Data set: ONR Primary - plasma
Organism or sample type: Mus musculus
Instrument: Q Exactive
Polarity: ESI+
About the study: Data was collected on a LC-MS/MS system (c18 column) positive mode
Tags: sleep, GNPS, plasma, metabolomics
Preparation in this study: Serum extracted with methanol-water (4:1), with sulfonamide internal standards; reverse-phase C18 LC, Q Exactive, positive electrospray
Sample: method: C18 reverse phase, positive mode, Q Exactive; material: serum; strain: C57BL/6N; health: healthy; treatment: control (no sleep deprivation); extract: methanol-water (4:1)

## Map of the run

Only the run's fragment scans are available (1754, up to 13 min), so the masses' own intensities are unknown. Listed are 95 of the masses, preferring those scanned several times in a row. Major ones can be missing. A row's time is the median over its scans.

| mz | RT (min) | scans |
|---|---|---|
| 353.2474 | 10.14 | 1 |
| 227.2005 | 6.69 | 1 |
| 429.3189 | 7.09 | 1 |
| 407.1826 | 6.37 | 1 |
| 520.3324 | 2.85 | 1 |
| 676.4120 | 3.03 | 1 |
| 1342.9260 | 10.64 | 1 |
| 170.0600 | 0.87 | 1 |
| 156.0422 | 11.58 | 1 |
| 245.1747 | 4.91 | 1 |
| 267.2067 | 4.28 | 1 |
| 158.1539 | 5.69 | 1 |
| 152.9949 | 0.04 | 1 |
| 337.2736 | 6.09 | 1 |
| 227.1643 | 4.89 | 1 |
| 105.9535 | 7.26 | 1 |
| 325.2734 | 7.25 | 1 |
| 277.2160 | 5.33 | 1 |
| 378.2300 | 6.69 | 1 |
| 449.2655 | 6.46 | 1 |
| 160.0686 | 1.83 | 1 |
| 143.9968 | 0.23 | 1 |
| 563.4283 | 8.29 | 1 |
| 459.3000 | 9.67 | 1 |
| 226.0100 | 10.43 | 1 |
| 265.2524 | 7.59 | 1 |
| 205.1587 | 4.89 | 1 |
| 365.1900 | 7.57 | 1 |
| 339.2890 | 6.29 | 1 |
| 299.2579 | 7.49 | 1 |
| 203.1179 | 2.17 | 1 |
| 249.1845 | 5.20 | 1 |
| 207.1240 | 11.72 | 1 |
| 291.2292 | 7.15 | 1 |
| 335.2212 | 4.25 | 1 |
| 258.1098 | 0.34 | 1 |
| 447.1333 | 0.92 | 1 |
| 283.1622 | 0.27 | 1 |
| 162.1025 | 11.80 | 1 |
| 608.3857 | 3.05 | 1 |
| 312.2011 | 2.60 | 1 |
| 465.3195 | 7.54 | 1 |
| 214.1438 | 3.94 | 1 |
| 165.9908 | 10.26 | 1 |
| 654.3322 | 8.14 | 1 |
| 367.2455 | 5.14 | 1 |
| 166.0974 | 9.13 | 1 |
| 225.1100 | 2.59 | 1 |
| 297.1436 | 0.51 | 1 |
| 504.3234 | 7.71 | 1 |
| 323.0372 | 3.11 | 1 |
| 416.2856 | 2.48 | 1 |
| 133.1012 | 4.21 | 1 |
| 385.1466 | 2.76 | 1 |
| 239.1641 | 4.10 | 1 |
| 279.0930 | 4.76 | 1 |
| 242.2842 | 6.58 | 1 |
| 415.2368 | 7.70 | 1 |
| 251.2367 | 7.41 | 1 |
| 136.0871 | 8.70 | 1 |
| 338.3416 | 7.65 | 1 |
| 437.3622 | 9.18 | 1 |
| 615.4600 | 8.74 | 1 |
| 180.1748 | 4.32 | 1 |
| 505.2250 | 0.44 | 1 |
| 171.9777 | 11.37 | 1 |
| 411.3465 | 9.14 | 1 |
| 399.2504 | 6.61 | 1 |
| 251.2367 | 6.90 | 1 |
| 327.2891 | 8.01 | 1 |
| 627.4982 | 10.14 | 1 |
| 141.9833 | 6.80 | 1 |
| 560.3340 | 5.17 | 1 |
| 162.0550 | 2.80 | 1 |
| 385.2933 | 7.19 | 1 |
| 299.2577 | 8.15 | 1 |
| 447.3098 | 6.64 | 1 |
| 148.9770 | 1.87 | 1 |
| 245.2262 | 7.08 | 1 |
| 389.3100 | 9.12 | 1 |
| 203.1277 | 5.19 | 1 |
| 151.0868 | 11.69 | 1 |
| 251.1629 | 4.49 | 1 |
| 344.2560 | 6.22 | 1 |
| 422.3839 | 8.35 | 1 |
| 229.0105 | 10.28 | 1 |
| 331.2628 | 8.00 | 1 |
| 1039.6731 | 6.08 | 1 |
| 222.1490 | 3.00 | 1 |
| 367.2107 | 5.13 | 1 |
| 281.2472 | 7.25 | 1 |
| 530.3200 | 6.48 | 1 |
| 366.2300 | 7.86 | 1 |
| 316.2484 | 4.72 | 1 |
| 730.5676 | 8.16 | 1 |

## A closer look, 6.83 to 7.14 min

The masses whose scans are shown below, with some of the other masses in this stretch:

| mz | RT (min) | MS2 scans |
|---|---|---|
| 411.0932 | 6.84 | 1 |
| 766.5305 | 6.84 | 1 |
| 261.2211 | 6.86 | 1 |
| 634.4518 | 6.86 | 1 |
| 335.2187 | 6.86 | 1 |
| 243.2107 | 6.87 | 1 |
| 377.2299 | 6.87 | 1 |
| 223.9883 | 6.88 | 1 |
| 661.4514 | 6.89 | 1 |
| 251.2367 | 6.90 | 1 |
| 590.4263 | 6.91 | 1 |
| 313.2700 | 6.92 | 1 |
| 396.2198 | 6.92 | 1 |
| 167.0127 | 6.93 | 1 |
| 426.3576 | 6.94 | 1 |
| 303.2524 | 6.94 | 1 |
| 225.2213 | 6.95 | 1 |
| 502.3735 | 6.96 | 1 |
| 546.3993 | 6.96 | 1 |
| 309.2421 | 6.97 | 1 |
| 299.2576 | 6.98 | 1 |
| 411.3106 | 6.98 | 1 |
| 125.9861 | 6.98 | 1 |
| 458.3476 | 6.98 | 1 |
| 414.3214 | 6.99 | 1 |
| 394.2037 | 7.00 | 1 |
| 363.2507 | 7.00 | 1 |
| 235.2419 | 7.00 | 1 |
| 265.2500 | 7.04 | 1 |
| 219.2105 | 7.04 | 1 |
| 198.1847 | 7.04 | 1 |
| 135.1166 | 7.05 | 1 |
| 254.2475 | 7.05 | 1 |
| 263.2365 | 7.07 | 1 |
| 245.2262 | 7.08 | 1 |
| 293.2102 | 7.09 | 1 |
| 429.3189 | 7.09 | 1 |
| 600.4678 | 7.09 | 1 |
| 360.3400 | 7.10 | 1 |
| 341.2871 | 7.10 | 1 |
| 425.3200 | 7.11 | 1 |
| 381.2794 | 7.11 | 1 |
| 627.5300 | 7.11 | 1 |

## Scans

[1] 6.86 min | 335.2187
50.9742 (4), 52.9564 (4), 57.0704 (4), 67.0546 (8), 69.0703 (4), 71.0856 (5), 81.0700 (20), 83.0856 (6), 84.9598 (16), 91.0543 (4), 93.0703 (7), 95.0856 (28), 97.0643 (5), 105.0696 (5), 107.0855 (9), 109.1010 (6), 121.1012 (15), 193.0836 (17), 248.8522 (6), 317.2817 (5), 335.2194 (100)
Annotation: Ion C18H32NaO4+, likely [M+Na]+ of C18H32O4; structure open.
Peak assignments: 57.0704: C4H9+; 67.0546: C5H7+; 69.0703: C5H9+; 71.0856: C5H11+; 81.0700: C6H9+; 83.0856: C6H11+; 91.0543: C7H7+; 93.0703: C7H9+; 95.0856: C7H11+; 97.0643: C6H9O+; 105.0696: C8H9+; 107.0855: C8H11+; 109.1010: C8H13+; 121.1012: C9H13+; 193.0836: C9H14NaO3+; 335.2194: C18H32NaO4+ (precursor)

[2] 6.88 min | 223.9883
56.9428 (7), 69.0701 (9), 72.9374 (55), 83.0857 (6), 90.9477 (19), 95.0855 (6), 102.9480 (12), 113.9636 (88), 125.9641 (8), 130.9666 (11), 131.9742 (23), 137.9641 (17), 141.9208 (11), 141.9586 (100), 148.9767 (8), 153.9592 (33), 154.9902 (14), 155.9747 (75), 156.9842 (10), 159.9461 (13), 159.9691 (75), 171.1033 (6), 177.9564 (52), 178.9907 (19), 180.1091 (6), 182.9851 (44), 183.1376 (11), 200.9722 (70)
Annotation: Reads as inorganic or metal-containing ion.

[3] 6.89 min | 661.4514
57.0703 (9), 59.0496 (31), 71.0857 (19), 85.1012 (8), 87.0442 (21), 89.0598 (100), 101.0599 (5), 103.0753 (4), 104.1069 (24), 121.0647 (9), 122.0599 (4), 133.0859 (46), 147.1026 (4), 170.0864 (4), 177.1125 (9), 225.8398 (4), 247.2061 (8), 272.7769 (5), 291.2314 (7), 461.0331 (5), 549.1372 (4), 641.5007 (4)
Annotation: Tentatively CCCCCCCCCc1ccc(OCCOCCOCCOCCOCCOCCOCCOCCOCCOCCO)cc1 (C35H64O11, [M+H]+). Class: Phenol ethers.
Peak assignments: 57.0703: C4H9+; 59.0496: C3H7O+; 71.0857: C5H11+; 85.1012: C6H13+; 87.0442: C4H7O2+; 89.0598: C4H9O2+; 101.0599: C5H9O2+; 103.0753: C5H11O2+; 121.0647: C8H9O+; 133.0859: C6H13O3+; 177.1125: C8H17O4+; 247.2061: C17H27O+; 291.2314: C19H31O2+
Structure candidates for C35H64O11 [M+H]+, most likely first: 0.54 CCCCCCCCCc1ccc(OCCOCCOCCOCCOCCOCCOCCOCCOCCOCCO)cc1; 0.05 CCCCCCCCCc1ccccc1OCCOCCOCCOCCOCCOCCOCCOCCOCCOCCO; 0.41 not listed

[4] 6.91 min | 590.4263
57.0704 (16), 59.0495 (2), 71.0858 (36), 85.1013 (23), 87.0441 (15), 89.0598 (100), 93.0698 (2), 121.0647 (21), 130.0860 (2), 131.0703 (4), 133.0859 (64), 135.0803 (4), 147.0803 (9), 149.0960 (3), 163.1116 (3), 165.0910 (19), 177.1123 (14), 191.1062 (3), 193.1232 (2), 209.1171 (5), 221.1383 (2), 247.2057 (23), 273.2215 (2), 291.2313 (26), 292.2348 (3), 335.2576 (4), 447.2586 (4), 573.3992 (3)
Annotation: [M+NH4]+ of C31H56O9; a weak lead is CCCCCCCCCc1ccc(OCCOCCOCCOCCOCCOCCOCCOCCO)cc1 or something close to it. Class: Phenol ethers.
Peak assignments: 57.0704: C4H9+; 71.0858: C5H11+; 85.1013: C6H13+; 87.0441: C4H7O2+; 121.0647: C8H9O+; 131.0703: C6H11O3+; 147.0803: C10H11O+; 165.0910: C10H13O2+; 209.1171: C12H17O3+; 247.2057: C17H27O+; 291.2313: C19H31O2+
Structure candidates for C31H56O9 [M+NH4]+, most likely first: 0.30 CCCCCCCCCc1ccc(OCCOCCOCCOCCOCCOCCOCCOCCO)cc1; 0.20 CCCCCCC(C)(C)c1ccc(OCCOCCOCCOCCOCCOCCOCCOCCO)cc1; 0.50 not listed

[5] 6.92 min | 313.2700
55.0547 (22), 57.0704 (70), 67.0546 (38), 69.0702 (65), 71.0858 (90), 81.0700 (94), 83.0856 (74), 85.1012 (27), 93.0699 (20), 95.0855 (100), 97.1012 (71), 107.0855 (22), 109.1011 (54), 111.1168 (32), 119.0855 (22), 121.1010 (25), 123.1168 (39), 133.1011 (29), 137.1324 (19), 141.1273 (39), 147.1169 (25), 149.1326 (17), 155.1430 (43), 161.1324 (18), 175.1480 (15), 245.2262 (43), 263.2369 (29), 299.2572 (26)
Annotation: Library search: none. Formula: undetermined. By mass alone: 111.1168 C8H15+, 109.1011 C8H13+, 107.0855 C8H11+, 97.1012 C7H13+, 95.0855 C7H11+, 93.0699 C7H9+, 85.1012 C6H13+, 83.0856 C6H11+, 81.0700 C6H9+, 71.0858 C5H11+, 69.0702 C5H9+, 67.0546 C5H7+, 57.0704 C4H9+, 55.0547 C4H7+.

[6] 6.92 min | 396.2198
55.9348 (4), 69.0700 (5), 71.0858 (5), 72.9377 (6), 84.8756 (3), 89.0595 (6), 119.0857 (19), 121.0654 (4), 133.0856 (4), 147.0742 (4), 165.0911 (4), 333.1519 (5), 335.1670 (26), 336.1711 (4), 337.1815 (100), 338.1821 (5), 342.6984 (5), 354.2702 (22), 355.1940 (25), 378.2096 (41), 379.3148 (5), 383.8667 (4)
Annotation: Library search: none. Formula: undetermined. Losses from the precursor: H2O to 378.2096. By mass alone: 119.0857 C9H11+, 89.0595 C4H9O2+, 71.0858 C5H11+.

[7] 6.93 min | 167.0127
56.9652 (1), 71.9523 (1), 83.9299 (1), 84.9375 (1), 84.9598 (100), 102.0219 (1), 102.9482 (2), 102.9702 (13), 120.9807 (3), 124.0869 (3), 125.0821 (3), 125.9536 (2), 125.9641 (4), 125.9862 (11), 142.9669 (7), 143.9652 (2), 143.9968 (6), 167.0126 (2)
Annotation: Reads as inorganic or metal-containing ion.

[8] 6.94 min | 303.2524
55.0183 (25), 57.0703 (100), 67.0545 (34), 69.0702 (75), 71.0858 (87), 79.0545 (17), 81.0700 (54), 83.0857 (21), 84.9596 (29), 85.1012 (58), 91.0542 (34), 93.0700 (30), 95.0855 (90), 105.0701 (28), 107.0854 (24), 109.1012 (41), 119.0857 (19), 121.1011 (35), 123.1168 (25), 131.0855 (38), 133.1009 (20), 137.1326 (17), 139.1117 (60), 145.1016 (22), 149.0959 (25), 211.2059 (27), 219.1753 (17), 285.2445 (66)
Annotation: Ion C17H35O4+, likely [M+H]+ of C17H34O4; structure open. Class: Glycerolipids.
Peak assignments: 55.0183: C3H3O+; 57.0703: C4H9+; 67.0545: C5H7+; 69.0702: C5H9+; 71.0858: C5H11+; 79.0545: C6H7+; 81.0700: C6H9+; 83.0857: C6H11+; 85.1012: C6H13+; 91.0542: C7H7+; 93.0700: C7H9+; 95.0855: C7H11+; 105.0701: C8H9+; 107.0854: C8H11+; 109.1012: C8H13+; 119.0857: C9H11+; 121.1011: C9H13+; 123.1168: C9H15+; 131.0855: C10H11+; 133.1009: C10H13+; 137.1326: C10H17+; 139.1117: C9H15O+; 145.1016: C11H13+; 149.0959: C10H13O+; 211.2059: C14H27O+ (loss of C3H8O3); 219.1753: C15H23O+

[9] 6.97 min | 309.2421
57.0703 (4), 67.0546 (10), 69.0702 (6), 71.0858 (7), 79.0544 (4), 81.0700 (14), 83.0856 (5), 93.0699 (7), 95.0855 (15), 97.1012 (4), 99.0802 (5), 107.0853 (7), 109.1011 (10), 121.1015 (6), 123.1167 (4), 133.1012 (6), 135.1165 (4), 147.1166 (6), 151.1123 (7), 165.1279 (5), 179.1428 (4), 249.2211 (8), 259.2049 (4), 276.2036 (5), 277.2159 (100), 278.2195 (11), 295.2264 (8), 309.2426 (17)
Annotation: Probably FA 18:3;O methyl ester, C19H32O3, as [M+H]+.
Peak assignments: 57.0703: C4H9+; 67.0546: C5H7+; 69.0702: C5H9+; 71.0858: C5H11+; 79.0544: C6H7+; 81.0700: C6H9+; 83.0856: C6H11+; 93.0699: C7H9+; 95.0855: C7H11+; 99.0802: C6H11O+; 107.0853: C8H11+; 109.1011: C8H13+; 121.1015: C9H13+; 123.1167: C9H15+; 133.1012: C10H13+; 135.1165: C10H15+; 147.1166: C11H15+; 151.1123: C10H15O+; 165.1279: C11H17O+; 179.1428: C12H19O+; 249.2211: C17H29O+ (loss of C2H4O2); 277.2159: C18H29O2+ (loss of CH4O); 295.2264: C18H31O3+ (loss of CH2); 309.2426: C19H33O3+ (precursor)

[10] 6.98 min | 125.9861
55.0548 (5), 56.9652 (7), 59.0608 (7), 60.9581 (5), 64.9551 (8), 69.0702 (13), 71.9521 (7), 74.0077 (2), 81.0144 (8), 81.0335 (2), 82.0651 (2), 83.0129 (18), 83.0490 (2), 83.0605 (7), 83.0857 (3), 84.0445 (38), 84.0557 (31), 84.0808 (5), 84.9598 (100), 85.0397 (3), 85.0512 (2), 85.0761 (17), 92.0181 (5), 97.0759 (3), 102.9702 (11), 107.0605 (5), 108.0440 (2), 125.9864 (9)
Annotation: Reads as inorganic or metal-containing ion. This scan alone may not settle the call.

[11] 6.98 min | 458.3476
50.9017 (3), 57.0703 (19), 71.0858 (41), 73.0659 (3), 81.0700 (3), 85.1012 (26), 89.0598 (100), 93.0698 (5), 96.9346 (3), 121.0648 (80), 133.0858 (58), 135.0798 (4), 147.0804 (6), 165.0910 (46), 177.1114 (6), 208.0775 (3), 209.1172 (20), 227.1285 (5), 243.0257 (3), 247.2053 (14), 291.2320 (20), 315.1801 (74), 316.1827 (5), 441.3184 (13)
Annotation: Ion C25H48NO6+, likely [M+NH4]+ of C25H44O6; structure open. Class: Benzene and substituted derivatives.
Peak assignments: 57.0703: C4H9+; 71.0858: C5H11+; 85.1012: C6H13+; 93.0698: C7H9+; 121.0648: C8H9O+; 135.0798: C9H11O+; 147.0804: C10H11O+; 165.0910: C10H13O2+; 209.1172: C12H17O3+; 227.1285: C12H19O4+; 247.2053: C17H27O+; 315.1801: C16H27O6+
Structure candidates for C25H44O6 [M+NH4]+, most likely first: 0.28 CCCCCCC(C)(C)c1ccc(OCCOCCOCCOCCOCCO)cc1; 0.14 CCCCCCCCCc1ccc(OCCOCCOCCOCCOCCO)cc1; 0.58 not listed

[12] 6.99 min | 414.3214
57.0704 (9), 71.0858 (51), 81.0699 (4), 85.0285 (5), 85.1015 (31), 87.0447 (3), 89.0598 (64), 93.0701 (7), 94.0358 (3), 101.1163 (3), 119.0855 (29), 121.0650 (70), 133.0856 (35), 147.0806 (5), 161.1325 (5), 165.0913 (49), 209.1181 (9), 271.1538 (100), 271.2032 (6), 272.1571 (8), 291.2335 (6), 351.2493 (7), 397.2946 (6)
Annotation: [M+NH4]+ of C23H40O5; a weak lead is nonoxynol 4, CCCCCCCCCc1ccc(OCCOCCOCCOCCO)cc1 or something close to it.
Peak assignments: 57.0704: C4H9+; 71.0858: C5H11+; 85.0285: C4H5O2+; 85.1015: C6H13+; 93.0701: C7H9+; 119.0855: C9H11+; 121.0650: C8H9O+; 147.0806: C10H11O+; 161.1325: C12H17+; 165.0913: C10H13O2+; 209.1181: C12H17O3+; 271.1538: C14H23O5+; 397.2946: C23H41O5+ (loss of NH3)

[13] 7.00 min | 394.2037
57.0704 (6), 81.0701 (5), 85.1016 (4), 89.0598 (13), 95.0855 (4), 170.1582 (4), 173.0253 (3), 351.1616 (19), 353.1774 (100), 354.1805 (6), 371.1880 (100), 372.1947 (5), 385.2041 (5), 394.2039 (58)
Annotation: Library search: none. Formula: undetermined. By mass alone: 89.0598 C4H9O2+, 57.0704 C4H9+.

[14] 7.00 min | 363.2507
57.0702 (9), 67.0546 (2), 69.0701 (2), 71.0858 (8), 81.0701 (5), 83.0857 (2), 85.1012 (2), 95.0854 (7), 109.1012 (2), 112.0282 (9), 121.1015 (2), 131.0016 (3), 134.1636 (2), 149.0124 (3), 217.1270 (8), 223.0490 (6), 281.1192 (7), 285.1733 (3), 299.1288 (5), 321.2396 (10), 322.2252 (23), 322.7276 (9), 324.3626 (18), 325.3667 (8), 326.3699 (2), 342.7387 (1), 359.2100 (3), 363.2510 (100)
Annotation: Ion formula probably C20H36NaO4+. Another ion of the same compound would help confirm this.

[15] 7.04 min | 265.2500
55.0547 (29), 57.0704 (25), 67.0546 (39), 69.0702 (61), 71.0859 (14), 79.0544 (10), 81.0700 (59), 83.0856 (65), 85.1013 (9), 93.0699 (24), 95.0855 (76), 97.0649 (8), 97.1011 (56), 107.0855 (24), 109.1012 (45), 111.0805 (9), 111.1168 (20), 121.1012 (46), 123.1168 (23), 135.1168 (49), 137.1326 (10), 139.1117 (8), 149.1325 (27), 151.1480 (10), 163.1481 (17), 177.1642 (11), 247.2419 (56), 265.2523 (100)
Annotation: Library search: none. Tentative formulas, best first: C16H34NaO+, score 0.17. By mass alone: 85.1013 C6H13+, 71.0859 C5H11+, 57.0704 C4H9+, 55.0547 C4H7+.

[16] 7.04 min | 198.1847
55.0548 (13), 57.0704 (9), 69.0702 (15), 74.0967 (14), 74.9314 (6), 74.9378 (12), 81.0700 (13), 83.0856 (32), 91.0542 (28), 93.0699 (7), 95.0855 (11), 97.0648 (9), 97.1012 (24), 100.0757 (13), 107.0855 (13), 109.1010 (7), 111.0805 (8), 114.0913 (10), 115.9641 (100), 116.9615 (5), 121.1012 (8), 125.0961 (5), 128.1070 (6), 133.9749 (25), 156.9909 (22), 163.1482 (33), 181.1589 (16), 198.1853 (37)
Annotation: The ion is C12H24NO+.
Peak assignments: 55.0548: C4H7+; 57.0704: C4H9+; 69.0702: C5H9+; 74.0967: C4H12N+; 81.0700: C6H9+; 83.0856: C6H11+; 91.0542: C7H7+; 93.0699: C7H9+; 95.0855: C7H11+; 97.0648: C6H9O+; 97.1012: C7H13+; 100.0757: C5H10NO+ (loss of C7H14); 107.0855: C8H11+; 109.1010: C8H13+ (loss of C4H11NO); 111.0805: C7H11O+ (loss of C5H13N); 114.0913: C6H12NO+ (loss of C6H12); 121.1012: C9H13+; 125.0961: C8H13O+ (loss of C4H11N); 128.1070: C7H14NO+ (loss of C5H10); 163.1482: C12H19+ (loss of H2O + NH3); 181.1589: C12H21O+ (loss of NH3); 198.1853: C12H24NO+ (precursor)

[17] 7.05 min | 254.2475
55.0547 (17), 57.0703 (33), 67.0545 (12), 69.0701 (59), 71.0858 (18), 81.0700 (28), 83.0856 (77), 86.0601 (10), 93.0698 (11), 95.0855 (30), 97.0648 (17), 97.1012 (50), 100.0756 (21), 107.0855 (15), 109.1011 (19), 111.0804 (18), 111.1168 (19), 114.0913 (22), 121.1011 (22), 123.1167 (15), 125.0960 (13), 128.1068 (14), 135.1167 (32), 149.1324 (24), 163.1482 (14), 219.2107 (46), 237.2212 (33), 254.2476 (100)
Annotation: Ion C16H32NO+, likely [M+H]+ of C16H31NO; structure open. Class: Fatty Acyls.
Peak assignments: 55.0547: C4H7+; 57.0703: C4H9+; 67.0545: C5H7+; 69.0701: C5H9+; 71.0858: C5H11+; 81.0700: C6H9+; 83.0856: C6H11+; 86.0601: C4H8NO+; 93.0698: C7H9+; 95.0855: C7H11+; 97.0648: C6H9O+; 97.1012: C7H13+; 100.0756: C5H10NO+; 107.0855: C8H11+; 109.1011: C8H13+; 111.0804: C7H11O+; 111.1168: C8H15+; 114.0913: C6H12NO+; 121.1011: C9H13+; 123.1167: C9H15+; 125.0960: C8H13O+; 128.1068: C7H14NO+; 135.1167: C10H15+; 219.2107: C16H27+ (loss of H2O + NH3); 237.2212: C16H29O+ (loss of NH3); 254.2476: C16H32NO+ (precursor)

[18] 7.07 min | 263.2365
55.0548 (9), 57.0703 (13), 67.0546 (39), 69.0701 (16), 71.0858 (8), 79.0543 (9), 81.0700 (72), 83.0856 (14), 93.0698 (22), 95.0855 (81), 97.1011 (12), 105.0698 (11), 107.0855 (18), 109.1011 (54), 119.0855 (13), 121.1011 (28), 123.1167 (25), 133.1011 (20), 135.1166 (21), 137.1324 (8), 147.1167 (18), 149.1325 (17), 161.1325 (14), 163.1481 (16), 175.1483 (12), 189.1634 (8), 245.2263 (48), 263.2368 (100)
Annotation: The ion is C18H31O+. Class: Fatty Acyls.
Peak assignments: 55.0548: C4H7+; 57.0703: C4H9+; 67.0546: C5H7+; 69.0701: C5H9+; 71.0858: C5H11+; 79.0543: C6H7+; 81.0700: C6H9+; 83.0856: C6H11+; 93.0698: C7H9+; 95.0855: C7H11+; 97.1011: C7H13+; 105.0698: C8H9+; 107.0855: C8H11+; 109.1011: C8H13+; 119.0855: C9H11+; 121.1011: C9H13+; 123.1167: C9H15+; 133.1011: C10H13+; 135.1166: C10H15+; 137.1324: C10H17+; 147.1167: C11H15+; 149.1325: C11H17+; 161.1325: C12H17+; 163.1481: C12H19+; 175.1483: C13H19+ (loss of C5H12O); 189.1634: C14H21+ (loss of C4H10O); 245.2263: C18H29+ (loss of H2O); 263.2368: C18H31O+ (precursor)

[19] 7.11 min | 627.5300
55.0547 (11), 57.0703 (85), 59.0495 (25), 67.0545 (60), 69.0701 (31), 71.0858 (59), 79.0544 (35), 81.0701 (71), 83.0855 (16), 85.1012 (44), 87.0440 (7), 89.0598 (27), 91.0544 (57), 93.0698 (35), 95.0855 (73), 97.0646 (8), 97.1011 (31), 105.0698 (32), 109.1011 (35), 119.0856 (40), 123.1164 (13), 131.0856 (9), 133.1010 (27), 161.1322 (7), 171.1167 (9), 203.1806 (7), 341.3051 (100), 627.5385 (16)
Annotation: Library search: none. Formula: undetermined. By mass alone: 171.1167 C13H15+, 161.1322 C12H17+, 133.1010 C10H13+, 131.0856 C10H11+, 123.1164 C9H15+, 119.0856 C9H11+, 109.1011 C8H13+, 105.0698 C8H9+, 97.1011 C7H13+, 97.0646 C6H9O+, 95.0855 C7H11+, 93.0698 C7H9+, 91.0544 C7H7+, 89.0598 C4H9O2+, 87.0440 C4H7O2+, 85.1012 C6H13+, 83.0855 C6H11+, 81.0701 C6H9+, 79.0544 C6H7+, 71.0858 C5H11+, 69.0701 C5H9+, 67.0545 C5H7+, 59.0495 C3H7O+, 57.0703 C4H9+, 55.0547 C4H7+. Often a marker: 91.0544 (benzyl or tropylium), 89.0598 (polyethylene glycol unit); isomers are possible.

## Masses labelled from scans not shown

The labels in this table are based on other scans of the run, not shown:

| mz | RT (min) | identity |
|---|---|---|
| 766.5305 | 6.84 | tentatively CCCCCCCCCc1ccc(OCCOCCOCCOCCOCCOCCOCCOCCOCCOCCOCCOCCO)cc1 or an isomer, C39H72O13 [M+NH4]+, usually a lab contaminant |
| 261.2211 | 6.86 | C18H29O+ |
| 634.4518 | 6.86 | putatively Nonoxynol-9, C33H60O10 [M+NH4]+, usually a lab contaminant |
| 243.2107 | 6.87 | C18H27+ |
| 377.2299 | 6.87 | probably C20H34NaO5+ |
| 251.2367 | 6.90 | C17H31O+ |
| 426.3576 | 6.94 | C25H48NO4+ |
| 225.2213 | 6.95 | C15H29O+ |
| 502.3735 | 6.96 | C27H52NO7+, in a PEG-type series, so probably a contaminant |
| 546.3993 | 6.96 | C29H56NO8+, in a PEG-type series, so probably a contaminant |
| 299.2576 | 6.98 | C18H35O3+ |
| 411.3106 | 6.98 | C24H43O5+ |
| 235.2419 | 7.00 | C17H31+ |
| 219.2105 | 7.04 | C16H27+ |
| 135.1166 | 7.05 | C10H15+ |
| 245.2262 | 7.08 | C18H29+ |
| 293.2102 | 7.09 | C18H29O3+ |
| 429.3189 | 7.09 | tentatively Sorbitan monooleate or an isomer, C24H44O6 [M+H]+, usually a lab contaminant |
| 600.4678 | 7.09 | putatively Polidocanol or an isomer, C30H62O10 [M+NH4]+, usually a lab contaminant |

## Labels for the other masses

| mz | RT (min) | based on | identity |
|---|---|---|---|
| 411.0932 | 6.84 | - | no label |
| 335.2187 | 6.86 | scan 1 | probably C18H32O4 [M+Na]+ |
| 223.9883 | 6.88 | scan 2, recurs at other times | probably an inorganic or metal-containing ion (perhaps background, or a peak's tail) |
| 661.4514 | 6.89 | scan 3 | tentatively CCCCCCCCCc1ccc(OCCOCCOCCOCCOCCOCCOCCOCCOCCOCCO)cc1, C35H64O11 [M+H]+, usually a lab contaminant |
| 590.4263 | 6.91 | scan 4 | tentatively CCCCCCCCCc1ccc(OCCOCCOCCOCCOCCOCCOCCOCCO)cc1 or an isomer, C31H56O9 [M+NH4]+, usually a lab contaminant |
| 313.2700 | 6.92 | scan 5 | no label |
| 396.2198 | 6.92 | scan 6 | no label |
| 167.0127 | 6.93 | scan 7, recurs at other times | probably an inorganic or metal-containing ion (perhaps background, or a peak's tail) |
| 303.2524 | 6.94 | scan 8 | probably C17H34O4 [M+H]+ |
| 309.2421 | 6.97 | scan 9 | likely FA 18:3;O methyl ester, C19H32O3 [M+H]+ |
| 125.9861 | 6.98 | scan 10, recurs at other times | probably an inorganic or metal-containing ion (perhaps background, or a peak's tail) |
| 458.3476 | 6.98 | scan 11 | probably C25H44O6 [M+NH4]+, in a PEG-type series, so probably a contaminant |
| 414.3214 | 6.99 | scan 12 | tentatively nonoxynol 4 or an isomer, C23H40O5 [M+NH4]+, usually a lab contaminant |
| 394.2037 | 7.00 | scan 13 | no label |
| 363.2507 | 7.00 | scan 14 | tentatively C20H36NaO4+ |
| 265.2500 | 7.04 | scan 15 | no label |
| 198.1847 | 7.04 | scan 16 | C12H24NO+ |
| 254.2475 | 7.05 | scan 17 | probably C16H31NO [M+H]+ |
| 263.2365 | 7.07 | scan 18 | C18H31O+ |
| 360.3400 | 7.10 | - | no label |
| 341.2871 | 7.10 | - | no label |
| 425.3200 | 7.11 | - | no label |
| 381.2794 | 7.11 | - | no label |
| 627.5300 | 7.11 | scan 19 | no label |